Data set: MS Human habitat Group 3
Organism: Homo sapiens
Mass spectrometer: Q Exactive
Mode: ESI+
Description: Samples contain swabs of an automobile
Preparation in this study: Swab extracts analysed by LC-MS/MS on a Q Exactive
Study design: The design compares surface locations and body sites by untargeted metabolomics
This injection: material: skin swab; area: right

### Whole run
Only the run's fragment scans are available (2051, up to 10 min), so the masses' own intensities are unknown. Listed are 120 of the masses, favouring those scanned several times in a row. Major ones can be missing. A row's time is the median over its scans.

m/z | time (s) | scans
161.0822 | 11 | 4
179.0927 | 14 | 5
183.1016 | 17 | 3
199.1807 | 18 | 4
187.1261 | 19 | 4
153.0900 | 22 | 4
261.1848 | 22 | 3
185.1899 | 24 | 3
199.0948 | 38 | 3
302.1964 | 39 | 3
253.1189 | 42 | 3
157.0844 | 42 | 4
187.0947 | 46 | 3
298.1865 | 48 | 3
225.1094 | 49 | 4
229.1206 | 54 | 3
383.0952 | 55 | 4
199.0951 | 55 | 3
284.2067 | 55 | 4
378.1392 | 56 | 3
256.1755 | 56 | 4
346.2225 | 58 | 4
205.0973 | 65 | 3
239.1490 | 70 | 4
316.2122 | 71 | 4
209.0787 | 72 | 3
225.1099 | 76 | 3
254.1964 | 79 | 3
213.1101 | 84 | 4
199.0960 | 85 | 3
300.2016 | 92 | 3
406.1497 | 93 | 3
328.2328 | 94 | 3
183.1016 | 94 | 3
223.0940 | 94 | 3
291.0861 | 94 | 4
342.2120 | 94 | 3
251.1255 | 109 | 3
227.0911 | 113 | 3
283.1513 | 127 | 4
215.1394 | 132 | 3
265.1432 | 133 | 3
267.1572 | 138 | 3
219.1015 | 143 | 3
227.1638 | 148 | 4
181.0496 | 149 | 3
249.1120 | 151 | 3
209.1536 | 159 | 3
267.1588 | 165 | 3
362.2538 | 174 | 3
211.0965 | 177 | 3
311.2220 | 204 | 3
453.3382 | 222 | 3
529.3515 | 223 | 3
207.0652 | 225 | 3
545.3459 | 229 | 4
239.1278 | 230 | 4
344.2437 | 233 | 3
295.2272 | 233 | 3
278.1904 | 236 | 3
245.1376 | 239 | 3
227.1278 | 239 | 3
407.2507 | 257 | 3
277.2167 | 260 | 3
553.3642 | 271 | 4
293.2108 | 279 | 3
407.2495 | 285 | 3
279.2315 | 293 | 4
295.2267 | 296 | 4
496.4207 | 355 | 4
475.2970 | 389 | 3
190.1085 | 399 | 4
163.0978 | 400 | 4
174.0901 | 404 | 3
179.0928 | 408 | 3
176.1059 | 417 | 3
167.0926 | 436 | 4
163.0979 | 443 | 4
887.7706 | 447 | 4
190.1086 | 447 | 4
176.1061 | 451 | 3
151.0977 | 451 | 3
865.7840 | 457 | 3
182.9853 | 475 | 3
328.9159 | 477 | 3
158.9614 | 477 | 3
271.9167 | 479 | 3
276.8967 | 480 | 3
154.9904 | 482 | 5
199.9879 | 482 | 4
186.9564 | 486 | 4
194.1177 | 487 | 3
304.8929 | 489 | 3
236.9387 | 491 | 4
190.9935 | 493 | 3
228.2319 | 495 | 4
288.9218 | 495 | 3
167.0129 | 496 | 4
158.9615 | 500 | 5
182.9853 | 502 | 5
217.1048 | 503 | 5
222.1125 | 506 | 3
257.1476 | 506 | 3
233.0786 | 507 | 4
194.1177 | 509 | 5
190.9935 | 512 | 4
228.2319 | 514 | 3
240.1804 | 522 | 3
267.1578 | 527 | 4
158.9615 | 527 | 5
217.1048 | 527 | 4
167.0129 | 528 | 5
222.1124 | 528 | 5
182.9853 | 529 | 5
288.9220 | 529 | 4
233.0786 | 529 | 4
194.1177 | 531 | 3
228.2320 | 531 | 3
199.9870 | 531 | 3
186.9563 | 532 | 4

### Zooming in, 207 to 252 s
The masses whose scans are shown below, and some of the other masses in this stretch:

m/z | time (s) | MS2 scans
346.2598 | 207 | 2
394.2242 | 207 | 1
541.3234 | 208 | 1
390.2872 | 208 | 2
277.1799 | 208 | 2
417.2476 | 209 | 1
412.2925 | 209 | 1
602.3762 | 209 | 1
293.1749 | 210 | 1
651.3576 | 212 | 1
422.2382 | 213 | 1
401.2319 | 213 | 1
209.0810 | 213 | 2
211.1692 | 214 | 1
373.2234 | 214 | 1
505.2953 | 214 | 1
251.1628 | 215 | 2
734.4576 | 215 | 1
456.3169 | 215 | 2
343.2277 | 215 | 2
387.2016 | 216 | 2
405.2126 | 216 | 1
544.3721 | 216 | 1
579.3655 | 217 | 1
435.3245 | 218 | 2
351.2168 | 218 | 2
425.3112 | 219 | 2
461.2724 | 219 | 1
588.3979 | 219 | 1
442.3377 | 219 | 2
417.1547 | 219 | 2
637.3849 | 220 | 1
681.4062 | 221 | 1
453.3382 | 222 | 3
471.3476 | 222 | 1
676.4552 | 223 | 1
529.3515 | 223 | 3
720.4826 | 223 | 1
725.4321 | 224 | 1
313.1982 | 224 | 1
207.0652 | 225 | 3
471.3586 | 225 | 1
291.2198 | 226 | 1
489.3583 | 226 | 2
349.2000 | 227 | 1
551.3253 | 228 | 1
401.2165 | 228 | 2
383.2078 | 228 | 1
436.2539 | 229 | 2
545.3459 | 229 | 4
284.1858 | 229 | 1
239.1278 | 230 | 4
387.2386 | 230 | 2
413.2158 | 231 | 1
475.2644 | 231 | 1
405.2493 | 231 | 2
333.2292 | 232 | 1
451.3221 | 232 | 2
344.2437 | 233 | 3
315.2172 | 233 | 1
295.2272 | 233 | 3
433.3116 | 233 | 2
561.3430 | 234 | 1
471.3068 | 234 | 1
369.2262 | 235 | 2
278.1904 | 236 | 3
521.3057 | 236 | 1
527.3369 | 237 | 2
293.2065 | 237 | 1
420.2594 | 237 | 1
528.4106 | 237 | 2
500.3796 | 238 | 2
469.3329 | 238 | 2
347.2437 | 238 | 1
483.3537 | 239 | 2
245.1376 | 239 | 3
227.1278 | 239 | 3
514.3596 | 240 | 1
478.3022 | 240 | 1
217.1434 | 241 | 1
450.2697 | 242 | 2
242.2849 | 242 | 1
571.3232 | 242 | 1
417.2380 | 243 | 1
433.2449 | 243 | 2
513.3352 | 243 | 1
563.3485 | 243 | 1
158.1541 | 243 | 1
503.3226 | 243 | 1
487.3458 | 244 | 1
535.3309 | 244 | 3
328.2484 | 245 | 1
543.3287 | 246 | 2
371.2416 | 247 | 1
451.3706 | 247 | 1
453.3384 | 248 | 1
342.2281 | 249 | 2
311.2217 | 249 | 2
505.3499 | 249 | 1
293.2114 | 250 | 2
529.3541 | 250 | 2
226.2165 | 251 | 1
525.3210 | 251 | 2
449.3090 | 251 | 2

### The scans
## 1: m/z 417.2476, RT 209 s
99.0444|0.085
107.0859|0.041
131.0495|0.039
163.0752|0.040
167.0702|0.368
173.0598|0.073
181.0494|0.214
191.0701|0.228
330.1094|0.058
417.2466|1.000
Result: Best ion formula, uncertain: C19H38NaO8+. This ion alone may not settle the call. Estimated probability 0.62.
Annotated peaks:
417.2466: precursor
191.0701: C11H11O3+
181.0494: C9H9O4+
173.0598: C11H9O2+
167.0702: C9H11O3+
163.0752: C10H11O2+
131.0495: C9H7O+
107.0859: C8H11+
99.0444: C5H7O2+

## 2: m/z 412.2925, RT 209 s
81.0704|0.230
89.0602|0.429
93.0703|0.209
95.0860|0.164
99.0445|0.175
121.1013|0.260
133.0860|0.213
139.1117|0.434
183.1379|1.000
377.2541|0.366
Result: Likely formula C19H38O8 ([M+NH4]+, ion C19H42NO8+). Estimated probability 0.77.
Annotated peaks:
377.2541: C19H37O7+ loss of H2O + NH3
183.1379: C11H19O2+
139.1117: C9H15O+
121.1013: C9H13+
99.0445: C5H7O2+
95.0860: C7H11+
93.0703: C7H9+
89.0602: C4H9O2+
81.0704: C6H9+

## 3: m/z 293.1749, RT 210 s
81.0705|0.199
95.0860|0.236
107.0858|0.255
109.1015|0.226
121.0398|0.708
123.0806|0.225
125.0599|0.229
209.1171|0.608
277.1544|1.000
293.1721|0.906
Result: Low-mass fragments fit 125.0599 C7H9O2+, 109.1015 C8H13+, 107.0858 C8H11+, 95.0860 C7H11+, 81.0705 C6H9+.

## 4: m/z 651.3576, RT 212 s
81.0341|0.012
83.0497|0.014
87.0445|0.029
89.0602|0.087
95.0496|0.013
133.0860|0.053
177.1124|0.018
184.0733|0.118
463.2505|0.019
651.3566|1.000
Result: Low-mass fragments fit 95.0496 C6H7O+, 89.0602 C4H9O2+, 87.0445 C4H7O2+, 83.0497 C5H7O+, 81.0341 C5H5O+.

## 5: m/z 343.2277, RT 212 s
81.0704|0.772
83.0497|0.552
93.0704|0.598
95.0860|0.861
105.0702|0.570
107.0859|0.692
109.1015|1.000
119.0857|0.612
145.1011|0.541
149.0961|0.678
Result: The ion is C22H31O3+. Estimated probability 0.93.
Annotated peaks:
149.0961: C10H13O+
145.1011: C11H13+
119.0857: C9H11+
109.1015: C8H13+
107.0859: C8H11+
105.0702: C8H9+
95.0860: C7H11+
93.0704: C7H9+
83.0497: C5H7O+
81.0704: C6H9+

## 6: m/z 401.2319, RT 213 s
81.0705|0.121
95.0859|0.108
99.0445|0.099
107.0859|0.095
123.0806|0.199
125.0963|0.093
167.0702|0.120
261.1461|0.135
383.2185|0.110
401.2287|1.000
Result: Low-mass fragments fit 107.0859 C8H11+, 99.0445 C5H7O2+, 95.0859 C7H11+, 81.0705 C6H9+.

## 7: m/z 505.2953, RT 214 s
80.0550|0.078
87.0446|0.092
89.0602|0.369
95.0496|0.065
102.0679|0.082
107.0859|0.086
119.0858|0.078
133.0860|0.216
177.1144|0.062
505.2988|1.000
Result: Low-mass fragments fit 119.0858 C9H11+, 107.0859 C8H11+, 95.0496 C6H7O+, 89.0602 C4H9O2+, 87.0446 C4H7O2+.

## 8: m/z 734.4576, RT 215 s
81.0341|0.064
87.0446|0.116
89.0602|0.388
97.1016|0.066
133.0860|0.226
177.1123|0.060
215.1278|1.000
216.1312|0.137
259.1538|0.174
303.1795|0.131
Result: Likely formula C33H64O16 ([M+NH4]+, ion C33H68NO16+). Estimated probability 0.83.
Annotated peaks:
303.1795: C15H27O6+
259.1538: C13H23O5+
215.1278: C11H19O4+
177.1123: C8H17O4+
97.1016: C7H13+
89.0602: C4H9O2+
87.0446: C4H7O2+
81.0341: C5H5O+

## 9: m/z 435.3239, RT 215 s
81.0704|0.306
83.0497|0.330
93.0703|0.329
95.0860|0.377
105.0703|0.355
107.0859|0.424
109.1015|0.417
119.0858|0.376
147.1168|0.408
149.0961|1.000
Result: The ion is C30H43O2+. Estimated probability 0.96. Class: Prenol lipids. This scan alone may not settle the call.
Annotated peaks:
149.0961: C10H13O+
147.1168: C11H15+
119.0858: C9H11+
109.1015: C8H13+
107.0859: C8H11+
105.0703: C8H9+
95.0860: C7H11+
93.0703: C7H9+
83.0497: C5H7O+
81.0704: C6H9+

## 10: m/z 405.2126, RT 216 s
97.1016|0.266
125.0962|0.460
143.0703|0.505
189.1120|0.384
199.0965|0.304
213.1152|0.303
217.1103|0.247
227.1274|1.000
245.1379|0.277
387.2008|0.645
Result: Best ion formula, uncertain: C19H33O9+.
Annotated peaks:
387.2008: C19H31O8+ loss of H2O
245.1379: C12H21O5+
227.1274: C12H19O4+
199.0965: C10H15O4+
189.1120: C9H17O4+
143.0703: C7H11O3+
97.1016: C7H13+

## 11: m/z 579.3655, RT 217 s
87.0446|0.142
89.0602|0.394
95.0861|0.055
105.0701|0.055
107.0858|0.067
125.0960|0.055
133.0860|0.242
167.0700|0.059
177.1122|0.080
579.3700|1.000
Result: Formula candidates: C29H56O9P+, score 0.40; C31H51N2O8+, score 0.12. Low-mass fragments fit 107.0858 C8H11+, 105.0701 C8H9+, 95.0861 C7H11+, 89.0602 C4H9O2+, 87.0446 C4H7O2+.

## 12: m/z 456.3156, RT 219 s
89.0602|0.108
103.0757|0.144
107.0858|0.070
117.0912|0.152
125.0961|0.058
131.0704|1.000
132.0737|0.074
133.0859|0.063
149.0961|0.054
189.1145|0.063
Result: Likely formula C21H42O9 ([M+NH4]+, ion C21H46NO9+). This scan alone may not settle the call. Estimated probability 0.84.
Annotated peaks:
149.0961: C10H13O+
131.0704: C6H11O3+
117.0912: C6H13O2+
107.0858: C8H11+
103.0757: C5H11O2+
89.0602: C4H9O2+

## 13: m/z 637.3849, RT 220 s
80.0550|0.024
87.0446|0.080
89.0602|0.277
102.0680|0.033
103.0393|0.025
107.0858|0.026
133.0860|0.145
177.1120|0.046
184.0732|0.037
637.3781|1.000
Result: Low-mass fragments fit 107.0858 C8H11+, 103.0393 C4H7O3+, 89.0602 C4H9O2+, 87.0446 C4H7O2+.

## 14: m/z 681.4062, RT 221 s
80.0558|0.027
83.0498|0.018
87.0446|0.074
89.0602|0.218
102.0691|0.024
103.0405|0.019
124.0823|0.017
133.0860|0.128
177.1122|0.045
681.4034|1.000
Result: Best ion formula, uncertain: C31H62NaO14+. This ion alone may not settle the call. Estimated probability 0.73.
Annotated peaks:
681.4034: precursor
177.1122: C8H17O4+
89.0602: C4H9O2+
87.0446: C4H7O2+
83.0498: C5H7O+

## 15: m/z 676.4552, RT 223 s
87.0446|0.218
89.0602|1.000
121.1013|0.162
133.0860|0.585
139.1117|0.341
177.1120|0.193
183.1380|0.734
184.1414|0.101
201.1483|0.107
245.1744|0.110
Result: Low-mass fragments fit 121.1013 C9H13+, 89.0602 C4H9O2+, 87.0446 C4H7O2+.

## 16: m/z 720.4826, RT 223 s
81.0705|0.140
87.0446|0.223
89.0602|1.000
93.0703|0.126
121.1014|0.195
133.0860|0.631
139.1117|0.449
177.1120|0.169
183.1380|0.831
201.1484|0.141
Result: Formula candidates: C37H71NO10P+, score 0.37. Low-mass fragments fit 121.1014 C9H13+, 93.0703 C7H9+, 89.0602 C4H9O2+, 87.0446 C4H7O2+, 81.0705 C6H9+.

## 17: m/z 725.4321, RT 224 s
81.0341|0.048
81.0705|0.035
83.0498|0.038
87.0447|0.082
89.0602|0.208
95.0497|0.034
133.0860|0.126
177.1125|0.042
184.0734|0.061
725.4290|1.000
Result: Best ion formula, uncertain: C33H66NaO15+. This ion alone may not settle the call. Estimated probability 0.65.
Annotated peaks:
725.4290: precursor
177.1125: C8H17O4+
95.0497: C6H7O+
89.0602: C4H9O2+
87.0447: C4H7O2+
83.0498: C5H7O+
81.0705: C6H9+
81.0341: C5H5O+

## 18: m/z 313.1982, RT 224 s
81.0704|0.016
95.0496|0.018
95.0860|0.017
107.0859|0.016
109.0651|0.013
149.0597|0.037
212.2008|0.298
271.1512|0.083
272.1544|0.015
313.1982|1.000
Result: Best ion formula, uncertain: C15H30NaO5+. This ion alone may not settle the call.

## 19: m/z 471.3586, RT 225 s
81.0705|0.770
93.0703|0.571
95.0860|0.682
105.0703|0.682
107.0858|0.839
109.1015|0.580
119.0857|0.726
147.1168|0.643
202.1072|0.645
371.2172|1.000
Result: Low-mass fragments fit 147.1168 C11H15+, 119.0857 C9H11+, 109.1015 C8H13+, 107.0858 C8H11+, 105.0703 C8H9+, 95.0860 C7H11+, 93.0703 C7H9+, 81.0705 C6H9+.

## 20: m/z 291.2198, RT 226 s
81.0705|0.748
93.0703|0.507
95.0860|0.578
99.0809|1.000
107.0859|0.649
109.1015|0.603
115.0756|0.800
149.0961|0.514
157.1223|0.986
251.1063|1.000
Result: Low-mass fragments fit 99.0809 C6H11O+, 81.0705 C6H9+.

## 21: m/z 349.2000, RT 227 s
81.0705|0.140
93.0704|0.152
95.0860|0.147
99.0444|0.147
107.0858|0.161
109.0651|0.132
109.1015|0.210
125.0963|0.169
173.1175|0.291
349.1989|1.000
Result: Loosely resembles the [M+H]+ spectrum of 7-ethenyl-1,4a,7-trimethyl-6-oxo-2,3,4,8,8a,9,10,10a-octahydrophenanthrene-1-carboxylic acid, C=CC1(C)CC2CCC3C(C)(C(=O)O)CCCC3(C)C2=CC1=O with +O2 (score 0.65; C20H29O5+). Formula candidates: C20H29O5+, score 0.35. Low-mass fragments fit 173.1175 C9H17O3+, 109.1015 C8H13+, 109.0651 C7H9O+, 107.0858 C8H11+, 99.0444 C5H7O2+, 95.0860 C7H11+, 93.0704 C7H9+, 81.0705 C6H9+.

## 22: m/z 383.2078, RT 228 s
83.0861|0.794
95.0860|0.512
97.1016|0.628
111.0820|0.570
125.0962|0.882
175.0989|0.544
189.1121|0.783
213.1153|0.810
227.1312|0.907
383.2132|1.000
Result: Low-mass fragments fit 97.1016 C7H13+, 95.0860 C7H11+, 83.0861 C6H11+.

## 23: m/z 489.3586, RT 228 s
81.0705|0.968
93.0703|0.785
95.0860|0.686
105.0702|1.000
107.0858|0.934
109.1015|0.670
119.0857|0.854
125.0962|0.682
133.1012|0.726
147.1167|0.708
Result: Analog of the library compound (CC(C(O)C=CC(C)(C)O)C1CCC2(C)C3C(=O)C=C4C(CCC(O)C4(C)C)C3(C)CCC12C); mass difference +15.9949, +O. So [M+H]+ of C30H48O5. The link is tentative.
Annotated peaks:
147.1167: C11H15+
119.0857: C9H11+
109.1015: C8H13+
107.0858: C8H11+
105.0702: C8H9+
95.0860: C7H11+
93.0703: C7H9+
81.0705: C6H9+

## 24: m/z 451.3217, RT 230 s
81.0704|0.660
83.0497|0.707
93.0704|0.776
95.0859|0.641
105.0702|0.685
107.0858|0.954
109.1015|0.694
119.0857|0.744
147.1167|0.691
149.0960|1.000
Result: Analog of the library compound (CC1(C(=O)O)CCC2(C)CCC3(C)C(=C2C1)CC(=O)C1C2(C)CCC(=O)C(C)(C)C2CCC13C); mass difference -18.0106, -H2O. That gives C30H43O3+. Probably water lost: an anhydro form, or an in-source dehydration ion of the same compound; the site is not known. Treat the relationship as a lead only.
Annotated peaks:
149.0960: C10H13O+
147.1167: C11H15+
119.0857: C9H11+
109.1015: C8H13+
107.0858: C8H11+
105.0702: C8H9+
95.0859: C7H11+
93.0704: C7H9+
83.0497: C5H7O+
81.0704: C6H9+

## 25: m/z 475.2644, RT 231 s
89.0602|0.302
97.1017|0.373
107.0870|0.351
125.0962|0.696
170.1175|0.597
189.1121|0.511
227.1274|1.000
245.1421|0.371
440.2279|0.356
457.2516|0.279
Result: Formula candidates: C22H39N2O9+, score 0.67. If right, neutral C22H38N2O9, [M+H]+. Assuming C22H39N2O9+: fragments: 440.2279 C22H34NO8+, 227.1274 C12H19O4+, 189.1121 C9H17O4+, 170.1175 C9H16NO2+, 97.1017 C7H13+, 89.0602 C4H9O2+. Losses from the precursor: H2O + NH3 to 440.2279.

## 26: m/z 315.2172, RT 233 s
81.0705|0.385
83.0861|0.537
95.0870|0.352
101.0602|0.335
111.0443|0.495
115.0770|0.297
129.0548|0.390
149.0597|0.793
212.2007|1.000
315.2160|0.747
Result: The ion is C17H31O5+. This scan alone may not settle the call. Estimated probability 0.92.
Annotated peaks:
315.2160: precursor
149.0597: C9H9O2+
129.0548: C6H9O3+
111.0443: C6H7O2+
101.0602: C5H9O2+
83.0861: C6H11+
81.0705: C6H9+

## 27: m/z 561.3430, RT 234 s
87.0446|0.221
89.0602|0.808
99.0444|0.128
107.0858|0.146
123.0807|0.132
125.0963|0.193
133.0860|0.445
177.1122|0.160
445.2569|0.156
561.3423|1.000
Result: Best ion formula, uncertain: C32H49O8+. This ion alone may not settle the call. Estimated probability 0.50.
Annotated peaks:
561.3423: precursor
107.0858: C8H11+
99.0444: C5H7O2+
87.0446: C4H7O2+

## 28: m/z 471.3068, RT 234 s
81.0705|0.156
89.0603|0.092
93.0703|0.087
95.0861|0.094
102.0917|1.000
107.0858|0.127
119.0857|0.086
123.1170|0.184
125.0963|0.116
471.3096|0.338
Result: Best ion formula, uncertain: C24H43N2O7+. This scan alone may not settle the call. Estimated probability 0.77.
Annotated peaks:
471.3096: precursor
123.1170: C9H15+
119.0857: C9H11+
107.0858: C8H11+
102.0917: C5H12NO+
95.0861: C7H11+
93.0703: C7H9+
81.0705: C6H9+

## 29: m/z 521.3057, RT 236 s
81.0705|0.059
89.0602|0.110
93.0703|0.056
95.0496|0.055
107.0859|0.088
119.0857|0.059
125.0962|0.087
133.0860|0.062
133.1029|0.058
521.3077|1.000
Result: Best ion formula, uncertain: C27H46NaO8+. This spectrum alone may not be enough to confirm it. Estimated probability 0.53.
Annotated peaks:
521.3077: precursor
119.0857: C9H11+
107.0859: C8H11+
95.0496: C6H7O+
93.0703: C7H9+
81.0705: C6H9+
Chance of each structure for C27H46O8 [M+Na]+:
2,3-diacetyloxypropyl 12-acetyloxyoctadec-9-enoate, CCCCCCC(CC=CCCCCCCCC(=O)OCC(COC(C)=O)OC(C)=O)OC(C)=O: 12%
2,3-diacetyloxypropyl (E)-3-acetyloxyoctadec-9-enoate, CCCCCCCCC=CCCCCCC(CC(=O)OCC(COC(C)=O)OC(C)=O)OC(C)=O: 8%
other: 80%

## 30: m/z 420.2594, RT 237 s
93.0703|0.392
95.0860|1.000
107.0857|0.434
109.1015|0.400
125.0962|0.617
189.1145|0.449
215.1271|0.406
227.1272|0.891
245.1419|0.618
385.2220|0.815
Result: Best ion formula, uncertain: C20H38NO8+. Estimated probability 0.75.
Annotated peaks:
385.2220: C20H33O7+ loss of H2O + NH3
189.1145: C12H15NO+•
109.1015: C8H13+
107.0857: C8H11+
95.0860: C7H11+
93.0703: C7H9+

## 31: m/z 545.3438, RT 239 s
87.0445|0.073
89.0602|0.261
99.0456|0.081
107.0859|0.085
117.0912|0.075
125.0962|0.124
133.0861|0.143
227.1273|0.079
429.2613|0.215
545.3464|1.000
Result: Best ion formula, uncertain: C30H50NaO7+. This scan alone may not settle the call. Estimated probability 0.71.
Annotated peaks:
545.3464: precursor
429.2613: C24H38NaO5+
227.1273: C12H19O4+
117.0912: C6H13O2+
107.0859: C8H11+
87.0445: C4H7O2+

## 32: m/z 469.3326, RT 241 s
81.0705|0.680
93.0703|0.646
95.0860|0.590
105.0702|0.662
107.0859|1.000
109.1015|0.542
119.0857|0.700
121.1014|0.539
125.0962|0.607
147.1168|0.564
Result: Level 3: C30H44O4 | [M+H]+ | CC1(C(=O)O)CCC2(C)CCC3(C)C(=C2C1)CC(=O)C1C2(C)CCC(=O)C(C)(C)C2CCC13C or isomer.
Annotated peaks:
147.1168: C11H15+
121.1014: C9H13+
119.0857: C9H11+
109.1015: C8H13+
107.0859: C8H11+
105.0702: C8H9+
95.0860: C7H11+
93.0703: C7H9+
81.0705: C6H9+

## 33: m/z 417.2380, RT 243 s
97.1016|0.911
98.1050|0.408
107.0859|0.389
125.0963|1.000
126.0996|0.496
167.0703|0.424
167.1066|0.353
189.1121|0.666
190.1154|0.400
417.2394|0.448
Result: Formula candidates: C23H33N2O5+, score 0.20. Low-mass fragments fit 107.0859 C8H11+, 97.1016 C7H13+.

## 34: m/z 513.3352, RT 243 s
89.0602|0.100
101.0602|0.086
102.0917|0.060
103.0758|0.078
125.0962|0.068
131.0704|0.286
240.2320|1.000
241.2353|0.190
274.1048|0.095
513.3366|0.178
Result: Low-mass fragments fit 131.0704 C6H11O3+, 103.0758 C5H11O2+, 102.0917 C5H12NO+, 101.0602 C5H9O2+, 89.0602 C4H9O2+.

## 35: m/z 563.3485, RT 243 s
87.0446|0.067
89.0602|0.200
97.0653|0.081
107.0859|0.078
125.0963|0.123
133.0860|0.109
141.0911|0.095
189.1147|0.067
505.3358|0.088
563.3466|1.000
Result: Low-mass fragments fit 141.0911 C8H13O2+, 107.0859 C8H11+, 97.0653 C6H9O+, 89.0602 C4H9O2+, 87.0446 C4H7O2+.

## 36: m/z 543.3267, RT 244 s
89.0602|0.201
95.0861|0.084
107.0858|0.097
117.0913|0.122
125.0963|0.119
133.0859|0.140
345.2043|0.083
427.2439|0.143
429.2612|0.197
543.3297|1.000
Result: Formula candidates: C27H47N2O9+, score 0.30. Low-mass fragments fit 117.0913 C6H13O2+, 107.0858 C8H11+, 95.0861 C7H11+, 89.0602 C4H9O2+.

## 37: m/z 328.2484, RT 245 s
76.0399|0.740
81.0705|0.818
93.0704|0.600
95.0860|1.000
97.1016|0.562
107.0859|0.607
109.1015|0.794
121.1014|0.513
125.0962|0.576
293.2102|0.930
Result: Likely formula C18H33NO4 ([M+H]+, ion C18H34NO4+). Estimated probability 0.73. Class: Carboxylic acids and derivatives.
Annotated peaks:
121.1014: C9H13+
109.1015: C8H13+
107.0859: C8H11+
97.1016: C7H13+
95.0860: C7H11+
93.0704: C7H9+
81.0705: C6H9+
76.0399: C2H6NO2+

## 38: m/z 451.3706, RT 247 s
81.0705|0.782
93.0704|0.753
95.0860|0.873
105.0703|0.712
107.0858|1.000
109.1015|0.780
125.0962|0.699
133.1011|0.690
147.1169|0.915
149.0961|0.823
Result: Formula candidates: C28H52O2P+, score 0.34. Low-mass fragments fit 147.1169 C11H15+, 109.1015 C8H13+, 107.0858 C8H11+, 105.0703 C8H9+, 95.0860 C7H11+, 93.0704 C7H9+, 81.0705 C6H9+.

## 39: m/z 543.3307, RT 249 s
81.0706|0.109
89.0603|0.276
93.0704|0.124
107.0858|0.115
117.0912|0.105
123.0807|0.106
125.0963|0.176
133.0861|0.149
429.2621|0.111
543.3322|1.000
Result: Best ion formula, uncertain: C30H48NaO7+. This ion alone may not settle the call. Estimated probability 0.73.
Annotated peaks:
543.3322: precursor
429.2621: C24H38NaO5+
117.0912: C6H13O2+
107.0858: C8H11+
93.0704: C7H9+
81.0706: C6H9+

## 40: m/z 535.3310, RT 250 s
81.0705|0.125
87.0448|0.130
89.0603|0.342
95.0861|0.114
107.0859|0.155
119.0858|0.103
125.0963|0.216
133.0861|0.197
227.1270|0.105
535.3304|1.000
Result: Low-mass fragments fit 119.0858 C9H11+, 107.0859 C8H11+, 95.0861 C7H11+, 89.0603 C4H9O2+, 87.0448 C4H7O2+, 81.0705 C6H9+.

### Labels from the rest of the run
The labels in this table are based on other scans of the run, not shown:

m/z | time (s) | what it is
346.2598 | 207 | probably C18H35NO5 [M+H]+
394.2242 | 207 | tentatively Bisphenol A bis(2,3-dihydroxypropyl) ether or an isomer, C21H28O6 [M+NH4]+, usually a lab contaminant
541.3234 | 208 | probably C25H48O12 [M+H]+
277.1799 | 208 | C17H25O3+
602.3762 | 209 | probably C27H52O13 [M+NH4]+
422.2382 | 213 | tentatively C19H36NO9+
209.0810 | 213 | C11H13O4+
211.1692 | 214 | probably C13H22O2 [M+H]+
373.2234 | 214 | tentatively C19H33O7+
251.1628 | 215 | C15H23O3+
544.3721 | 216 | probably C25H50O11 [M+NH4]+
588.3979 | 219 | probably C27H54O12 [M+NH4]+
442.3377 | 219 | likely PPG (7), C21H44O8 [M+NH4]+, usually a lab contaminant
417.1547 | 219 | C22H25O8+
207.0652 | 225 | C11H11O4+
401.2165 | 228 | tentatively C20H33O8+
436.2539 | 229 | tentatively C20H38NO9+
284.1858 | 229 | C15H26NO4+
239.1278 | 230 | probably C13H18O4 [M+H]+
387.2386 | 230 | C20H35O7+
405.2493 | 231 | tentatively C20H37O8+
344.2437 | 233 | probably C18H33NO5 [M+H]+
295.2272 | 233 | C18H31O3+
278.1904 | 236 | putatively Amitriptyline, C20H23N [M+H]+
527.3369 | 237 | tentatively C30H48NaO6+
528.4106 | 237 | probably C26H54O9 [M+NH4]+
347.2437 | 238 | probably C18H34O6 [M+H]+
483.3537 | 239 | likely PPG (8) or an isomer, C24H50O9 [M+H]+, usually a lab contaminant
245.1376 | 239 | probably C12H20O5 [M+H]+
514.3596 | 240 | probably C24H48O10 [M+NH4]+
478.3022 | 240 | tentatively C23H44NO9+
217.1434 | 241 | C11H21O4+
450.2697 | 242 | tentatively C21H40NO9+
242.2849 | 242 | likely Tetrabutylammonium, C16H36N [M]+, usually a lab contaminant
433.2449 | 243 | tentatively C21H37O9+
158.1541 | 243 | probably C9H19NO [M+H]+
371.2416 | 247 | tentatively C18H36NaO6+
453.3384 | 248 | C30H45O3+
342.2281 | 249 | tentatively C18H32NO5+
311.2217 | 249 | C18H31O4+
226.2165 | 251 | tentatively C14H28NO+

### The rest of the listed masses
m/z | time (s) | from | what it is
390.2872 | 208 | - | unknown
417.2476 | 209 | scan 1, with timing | probably [M+Na]+ of the molecule that gives 412.2925 (C19H38O8)
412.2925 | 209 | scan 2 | probably C19H38O8 [M+NH4]+
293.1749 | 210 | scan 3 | unknown
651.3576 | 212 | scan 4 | unknown
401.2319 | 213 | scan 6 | unknown
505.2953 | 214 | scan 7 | unknown
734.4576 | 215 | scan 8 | probably C33H64O16 [M+NH4]+
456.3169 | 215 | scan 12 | probably C21H42O9 [M+NH4]+
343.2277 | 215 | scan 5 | C22H31O3+
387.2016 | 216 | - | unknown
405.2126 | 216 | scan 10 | tentatively C19H33O9+
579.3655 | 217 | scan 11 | unknown
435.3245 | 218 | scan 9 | probably C30H43O2+
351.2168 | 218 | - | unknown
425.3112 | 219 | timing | probably [M+H]+ of the molecule that gives 442.3377 (likely PPG (7)), usually a lab contaminant
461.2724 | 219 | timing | probably [M+Na]+ of the molecule that gives 456.3169 (C21H42O9)
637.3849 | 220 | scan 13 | unknown
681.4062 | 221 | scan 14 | tentatively C31H62NaO14+
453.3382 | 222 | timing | probably [M+H-2H2O]+ of the molecule that gives 489.3583 (C30H48O5)
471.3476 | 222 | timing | probably [M+H-H2O]+ of the molecule that gives 489.3583 (C30H48O5)
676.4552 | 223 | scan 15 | unknown
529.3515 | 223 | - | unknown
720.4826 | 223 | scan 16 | unknown
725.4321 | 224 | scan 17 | tentatively C33H66NaO15+
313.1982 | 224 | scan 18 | tentatively C15H30NaO5+
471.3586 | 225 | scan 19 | unknown
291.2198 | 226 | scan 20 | unknown
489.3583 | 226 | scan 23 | probably C30H48O5 [M+H]+
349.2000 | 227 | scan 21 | unknown
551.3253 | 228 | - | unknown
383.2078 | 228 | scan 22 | unknown
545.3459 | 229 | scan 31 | tentatively C30H50NaO7+
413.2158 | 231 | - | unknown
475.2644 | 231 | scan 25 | unknown
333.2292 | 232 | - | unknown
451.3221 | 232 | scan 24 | C30H43O3+
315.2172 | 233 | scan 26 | probably C17H31O5+
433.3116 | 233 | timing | probably [M+H-2H2O]+ of the molecule that gives 469.3329 (C30H44O4)
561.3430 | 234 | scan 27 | tentatively C32H49O8+
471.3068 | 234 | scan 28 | tentatively C24H43N2O7+
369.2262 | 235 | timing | probably [M+Na]+ of the molecule that gives 347.2437 (C18H34O6)
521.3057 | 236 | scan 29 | tentatively C27H46NaO8+
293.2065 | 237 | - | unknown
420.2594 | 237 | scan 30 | tentatively C20H38NO8+
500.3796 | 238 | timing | probably [M+NH4]+ of the molecule that gives 483.3537 (likely PPG (8) or an isomer), usually a lab contaminant
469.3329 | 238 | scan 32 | tentatively CC1(C(=O)O)CCC2(C)CCC3(C)C(=C2C1)CC(=O)C1C2(C)CCC(=O)C(C)(C)C2CCC13C or an isomer, C30H44O4 [M+H]+
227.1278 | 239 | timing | probably [M+H-H2O]+ of the molecule that gives 245.1376 (C12H20O5)
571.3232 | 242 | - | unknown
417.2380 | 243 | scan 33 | unknown
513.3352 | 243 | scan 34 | unknown
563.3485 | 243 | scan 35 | unknown
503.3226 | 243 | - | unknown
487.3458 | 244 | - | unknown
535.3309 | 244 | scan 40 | unknown
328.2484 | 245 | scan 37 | probably C18H33NO4 [M+H]+
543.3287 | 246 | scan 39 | tentatively C30H48NaO7+
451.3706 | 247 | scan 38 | unknown
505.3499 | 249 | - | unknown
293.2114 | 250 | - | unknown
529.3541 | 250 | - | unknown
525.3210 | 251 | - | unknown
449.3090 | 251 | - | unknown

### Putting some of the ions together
- At 209 s, 2 masses probably come from one molecule, C19H38O8: 412.2925 [M+NH4]+ and 417.2476 [M+Na]+.
- At 215 s, 2 masses probably come from one molecule, C21H42O9: 456.3169 [M+NH4]+ and 461.2724 [M+Na]+.
- At 219 s, 2 masses probably come from one molecule, likely PPG (7) (C21H44O8), usually a lab contaminant: 442.3377 [M+NH4]+ and 425.3112 [M+H]+.
- At 226 s, 3 masses probably come from one molecule, C30H48O5: 489.3583 [M+H]+, 471.3476 [M+H-H2O]+ and 453.3382 [M+H-2H2O]+.
- At 238 s, 2 masses probably come from one molecule, tentatively CC1(C(=O)O)CCC2(C)CCC3(C)C(=C2C1)CC(=O)C1C2(C)CCC(=O)C(C)(C)C2CCC13C or an isomer (C30H44O4): 469.3329 [M+H]+ and 433.3116 [M+H-2H2O]+.
- At 238 s, 2 masses probably come from one molecule, C18H34O6: 347.2437 [M+H]+ and 369.2262 [M+Na]+.
- At 239 s, 2 masses probably come from one molecule, likely PPG (8) or an isomer (C24H50O9), usually a lab contaminant: 483.3537 [M+H]+ and 500.3796 [M+NH4]+.
- At 239 s, 2 masses probably come from one molecule, C12H20O5: 245.1376 [M+H]+ and 227.1278 [M+H-H2O]+.